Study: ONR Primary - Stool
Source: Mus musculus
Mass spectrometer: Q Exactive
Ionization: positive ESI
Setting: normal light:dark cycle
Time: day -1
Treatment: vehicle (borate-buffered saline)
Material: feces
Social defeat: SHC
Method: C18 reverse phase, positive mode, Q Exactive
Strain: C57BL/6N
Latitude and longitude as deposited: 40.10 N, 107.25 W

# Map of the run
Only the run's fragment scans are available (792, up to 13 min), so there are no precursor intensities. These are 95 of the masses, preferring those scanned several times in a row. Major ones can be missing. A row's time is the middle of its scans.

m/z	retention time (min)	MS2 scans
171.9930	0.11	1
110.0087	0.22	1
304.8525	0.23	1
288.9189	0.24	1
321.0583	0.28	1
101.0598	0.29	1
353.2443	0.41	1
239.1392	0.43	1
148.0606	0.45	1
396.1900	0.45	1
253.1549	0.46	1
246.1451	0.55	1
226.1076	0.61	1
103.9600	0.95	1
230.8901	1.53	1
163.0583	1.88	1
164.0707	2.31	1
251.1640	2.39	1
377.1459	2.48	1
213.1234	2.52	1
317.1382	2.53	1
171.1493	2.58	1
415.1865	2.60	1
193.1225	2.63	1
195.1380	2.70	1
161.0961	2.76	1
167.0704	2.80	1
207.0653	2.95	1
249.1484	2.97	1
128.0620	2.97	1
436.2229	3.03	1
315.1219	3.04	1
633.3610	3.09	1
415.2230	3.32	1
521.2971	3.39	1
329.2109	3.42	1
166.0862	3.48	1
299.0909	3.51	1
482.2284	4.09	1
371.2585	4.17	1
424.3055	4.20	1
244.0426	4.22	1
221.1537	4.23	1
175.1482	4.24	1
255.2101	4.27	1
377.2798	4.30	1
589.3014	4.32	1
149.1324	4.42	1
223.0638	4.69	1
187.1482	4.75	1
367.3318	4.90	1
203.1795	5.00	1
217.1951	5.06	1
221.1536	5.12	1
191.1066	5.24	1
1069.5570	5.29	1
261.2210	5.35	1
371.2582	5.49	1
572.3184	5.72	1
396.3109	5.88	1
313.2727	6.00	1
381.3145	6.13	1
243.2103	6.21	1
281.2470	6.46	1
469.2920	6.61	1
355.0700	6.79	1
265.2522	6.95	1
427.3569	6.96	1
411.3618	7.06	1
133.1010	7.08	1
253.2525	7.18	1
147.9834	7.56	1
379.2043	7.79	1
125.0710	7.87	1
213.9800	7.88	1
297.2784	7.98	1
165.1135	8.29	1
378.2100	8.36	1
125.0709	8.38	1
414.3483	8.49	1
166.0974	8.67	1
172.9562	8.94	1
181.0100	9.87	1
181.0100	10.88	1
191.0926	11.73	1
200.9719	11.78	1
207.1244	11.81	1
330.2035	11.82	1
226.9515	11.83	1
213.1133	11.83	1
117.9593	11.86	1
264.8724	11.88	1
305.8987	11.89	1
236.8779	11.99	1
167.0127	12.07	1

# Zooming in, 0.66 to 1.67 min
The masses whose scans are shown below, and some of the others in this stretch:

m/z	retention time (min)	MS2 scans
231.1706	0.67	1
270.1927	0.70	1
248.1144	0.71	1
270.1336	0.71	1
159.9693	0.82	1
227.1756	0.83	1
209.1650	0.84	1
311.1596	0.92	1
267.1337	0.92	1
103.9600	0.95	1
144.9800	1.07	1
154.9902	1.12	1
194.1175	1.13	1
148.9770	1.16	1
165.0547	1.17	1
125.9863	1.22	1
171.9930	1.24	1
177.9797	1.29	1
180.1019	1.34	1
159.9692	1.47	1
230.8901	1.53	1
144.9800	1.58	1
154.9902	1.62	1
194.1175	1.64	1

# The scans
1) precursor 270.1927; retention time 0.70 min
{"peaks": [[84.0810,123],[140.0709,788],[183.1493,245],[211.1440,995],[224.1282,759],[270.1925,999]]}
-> Likely formula C12H23N5O2 ([M+H]+, ion C12H24N5O2+). A better scan would help confirm this.
Structure candidates for C12H23N5O2 [M+H]+, most likely first:
  cyclo(L-Leu-Arg), CC(C)CC1NC(=O)C(CCCNC(=N)N)NC1=O: 0.37
  none of these: 0.63
Peak assignments:
  270.1925 C12H24N5O2+ precursor
  211.1440 C11H19N2O2+ (loss of CH5N3)
  183.1493 C10H19N2O+ (loss of C2H5N3O)
  140.0709 C7H10NO2+
  84.0810 C5H10N+

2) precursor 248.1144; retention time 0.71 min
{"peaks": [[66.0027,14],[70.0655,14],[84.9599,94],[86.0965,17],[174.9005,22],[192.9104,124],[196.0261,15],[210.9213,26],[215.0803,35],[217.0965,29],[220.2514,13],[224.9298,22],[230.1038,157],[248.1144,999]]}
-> Losses from the precursor: H2O to 230.1038. Small ions: 86.0965 C5H12N+, 70.0655 C4H8N+.

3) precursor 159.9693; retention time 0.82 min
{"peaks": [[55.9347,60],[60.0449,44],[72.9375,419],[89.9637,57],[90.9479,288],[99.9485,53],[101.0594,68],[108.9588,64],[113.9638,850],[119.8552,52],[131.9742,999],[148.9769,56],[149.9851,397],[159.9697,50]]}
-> Likely inorganic or metal-containing ion.

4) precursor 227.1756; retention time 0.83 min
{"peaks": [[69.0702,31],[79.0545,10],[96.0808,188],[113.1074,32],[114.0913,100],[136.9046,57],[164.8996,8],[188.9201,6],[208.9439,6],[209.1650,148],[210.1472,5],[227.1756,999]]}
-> The ion is C12H23N2O2+.
Peak assignments:
  227.1756 C12H23N2O2+ precursor
  209.1650 C12H21N2O+ (loss of H2O)
  114.0913 C6H12NO+
  113.1074 C6H13N2+
  96.0808 C6H10N+
  79.0545 C6H7+
  69.0702 C5H9+

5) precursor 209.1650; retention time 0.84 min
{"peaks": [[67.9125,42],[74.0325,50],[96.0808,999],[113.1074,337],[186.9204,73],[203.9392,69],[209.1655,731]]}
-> Tentative composition C12H21N2O+.
Structure candidates for C12H22N2O2 [M+H-H2O]+, most likely first:
  1,8-diazacyclotetradeca-7,14-diene-7,14-diol, OC1=NCCCCCC(O)=NCCCCC1: 0.19
  none of these: 0.81
Peak assignments:
  209.1655 C12H21N2O+ precursor
  113.1074 C6H13N2+ (loss of C6H8O)
  96.0808 C6H10N+

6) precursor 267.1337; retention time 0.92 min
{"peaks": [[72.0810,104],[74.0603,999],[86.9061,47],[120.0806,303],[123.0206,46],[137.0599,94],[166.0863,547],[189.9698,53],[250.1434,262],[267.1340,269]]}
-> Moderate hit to H-Thr-Phe-OH, C(c1ccccc1)C(NC(=O)C(N)C(C)O)C(=O)O; C13H18N2O4 as [M+H]+. The formula is firmer than the structure. (Carboxylic acids and derivatives).
Peak assignments:
  267.1340 C13H19N2O4+ precursor
  166.0863 C9H12NO2+
  137.0599 C8H9O2+
  120.0806 C8H10N+
  74.0603 C3H8NO+
  72.0810 C4H10N+

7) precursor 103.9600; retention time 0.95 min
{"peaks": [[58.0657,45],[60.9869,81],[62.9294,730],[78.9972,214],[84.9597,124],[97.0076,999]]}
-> Likely inorganic or metal-containing ion.

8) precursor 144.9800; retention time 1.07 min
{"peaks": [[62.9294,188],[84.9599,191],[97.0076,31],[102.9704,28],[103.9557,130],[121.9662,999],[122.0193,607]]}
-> Likely inorganic or metal-containing ion.

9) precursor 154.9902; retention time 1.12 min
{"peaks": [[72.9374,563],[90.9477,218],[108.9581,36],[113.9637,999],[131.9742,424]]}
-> Likely inorganic or metal-containing ion.

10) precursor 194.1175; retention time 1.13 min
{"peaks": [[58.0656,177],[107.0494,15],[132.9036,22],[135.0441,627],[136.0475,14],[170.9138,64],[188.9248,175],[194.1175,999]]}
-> Tentatively (4-carboxyphenyl)methyl-trimethylazanium, C[N+](C)(C)Cc1ccc(C(=O)O)cc1 or a related isomer (C11H16NO2, [M]+). Likely class: Benzene and substituted derivatives.
Structure candidates for C11H16NO2 [M]+, most likely first:
  (4-carboxyphenyl)methyl-trimethylazanium, C[N+](C)(C)Cc1ccc(C(=O)O)cc1: 0.39
  (3-carboxyphenyl)methyl-trimethylazanium, C[N+](C)(C)Cc1cccc(C(=O)O)c1: 0.03
  none of these: 0.58
Peak assignments:
  194.1175 C11H16NO2+ precursor
  135.0441 C8H7O2+ (loss of C3H9N)
  58.0656 C3H8N+

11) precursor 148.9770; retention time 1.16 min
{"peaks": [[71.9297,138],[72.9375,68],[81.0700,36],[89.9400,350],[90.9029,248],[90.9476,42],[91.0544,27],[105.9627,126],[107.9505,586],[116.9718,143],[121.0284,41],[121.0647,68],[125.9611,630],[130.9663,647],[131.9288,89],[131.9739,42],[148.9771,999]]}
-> Likely inorganic or metal-containing ion.

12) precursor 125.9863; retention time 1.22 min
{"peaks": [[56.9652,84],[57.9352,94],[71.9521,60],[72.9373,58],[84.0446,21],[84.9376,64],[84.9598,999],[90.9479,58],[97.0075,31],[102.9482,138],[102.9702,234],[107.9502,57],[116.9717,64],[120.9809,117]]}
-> Likely inorganic or metal-containing ion.

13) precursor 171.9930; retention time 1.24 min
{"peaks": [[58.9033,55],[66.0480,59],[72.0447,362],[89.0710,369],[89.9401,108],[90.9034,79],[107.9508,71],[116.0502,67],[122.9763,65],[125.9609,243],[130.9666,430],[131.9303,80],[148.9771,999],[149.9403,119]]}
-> Likely inorganic or metal-containing ion.

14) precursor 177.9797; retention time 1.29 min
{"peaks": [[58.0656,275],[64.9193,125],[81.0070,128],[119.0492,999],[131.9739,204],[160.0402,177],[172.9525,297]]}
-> Losses from the precursor: CH2O2 to 131.9739.

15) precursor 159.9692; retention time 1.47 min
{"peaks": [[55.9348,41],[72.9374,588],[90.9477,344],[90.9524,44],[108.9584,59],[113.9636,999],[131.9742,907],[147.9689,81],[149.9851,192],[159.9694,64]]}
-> Likely inorganic or metal-containing ion.

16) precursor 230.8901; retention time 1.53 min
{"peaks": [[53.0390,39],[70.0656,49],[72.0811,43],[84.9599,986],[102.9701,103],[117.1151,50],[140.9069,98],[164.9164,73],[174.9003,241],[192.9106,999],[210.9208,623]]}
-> Likely inorganic or metal-containing ion.

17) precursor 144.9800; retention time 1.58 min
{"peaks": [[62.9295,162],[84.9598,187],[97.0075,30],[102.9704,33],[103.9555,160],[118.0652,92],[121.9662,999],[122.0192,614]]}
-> Likely inorganic or metal-containing ion.

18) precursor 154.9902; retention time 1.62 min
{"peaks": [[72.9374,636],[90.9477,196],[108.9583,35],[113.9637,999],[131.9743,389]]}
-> Likely inorganic or metal-containing ion.

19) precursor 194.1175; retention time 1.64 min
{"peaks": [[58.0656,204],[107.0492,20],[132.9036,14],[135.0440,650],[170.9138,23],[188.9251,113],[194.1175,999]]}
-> Tentatively (4-carboxyphenyl)methyl-trimethylazanium, C[N+](C)(C)Cc1ccc(C(=O)O)cc1 (C11H16NO2, [M]+).
Structure candidates for C11H16NO2 [M]+, most likely first:
  (4-carboxyphenyl)methyl-trimethylazanium, C[N+](C)(C)Cc1ccc(C(=O)O)cc1: 0.57
  (3-carboxyphenyl)methyl-trimethylazanium, C[N+](C)(C)Cc1cccc(C(=O)O)c1: 0.06
  none of these: 0.37
Peak assignments:
  194.1175 C11H16NO2+ precursor
  135.0440 C8H7O2+ (loss of C3H9N)
  58.0656 C3H8N+

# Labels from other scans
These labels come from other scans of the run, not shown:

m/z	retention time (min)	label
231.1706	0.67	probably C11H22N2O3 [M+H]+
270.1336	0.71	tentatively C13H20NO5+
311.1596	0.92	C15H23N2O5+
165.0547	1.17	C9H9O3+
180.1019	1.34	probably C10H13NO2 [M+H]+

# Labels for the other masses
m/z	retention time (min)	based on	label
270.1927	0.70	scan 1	probably C12H23N5O2 [M+H]+
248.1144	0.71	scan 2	unlabelled
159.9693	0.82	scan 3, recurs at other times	probably an inorganic or metal-containing ion (perhaps background, or a peak's tail)
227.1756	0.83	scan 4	C12H23N2O2+
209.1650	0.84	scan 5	tentatively C12H21N2O+
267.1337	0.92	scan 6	tentatively H-Thr-Phe-OH or an isomer, C13H18N2O4 [M+H]+
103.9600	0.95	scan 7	probably an inorganic or metal-containing ion
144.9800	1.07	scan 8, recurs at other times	probably an inorganic or metal-containing ion (perhaps background, or a peak's tail)
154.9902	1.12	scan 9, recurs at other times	probably an inorganic or metal-containing ion (perhaps background, or a peak's tail)
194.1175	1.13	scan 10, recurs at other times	tentatively (4-carboxyphenyl)methyl-trimethylazanium or an isomer, C11H16NO2 [M]+, usually a lab contaminant (perhaps background, or a peak's tail)
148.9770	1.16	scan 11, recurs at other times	probably an inorganic or metal-containing ion (perhaps background, or a peak's tail)
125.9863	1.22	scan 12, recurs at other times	probably an inorganic or metal-containing ion (perhaps background, or a peak's tail)
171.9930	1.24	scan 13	probably an inorganic or metal-containing ion
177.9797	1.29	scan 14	unlabelled
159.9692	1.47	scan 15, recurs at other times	probably an inorganic or metal-containing ion (perhaps background, or a peak's tail)
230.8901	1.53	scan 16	probably an inorganic or metal-containing ion
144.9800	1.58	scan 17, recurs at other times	probably an inorganic or metal-containing ion (perhaps background, or a peak's tail)
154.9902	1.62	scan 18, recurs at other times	probably an inorganic or metal-containing ion (perhaps background, or a peak's tail)
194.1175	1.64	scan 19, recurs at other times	tentatively (4-carboxyphenyl)methyl-trimethylazanium, C11H16NO2 [M]+, usually a lab contaminant (perhaps background, or a peak's tail)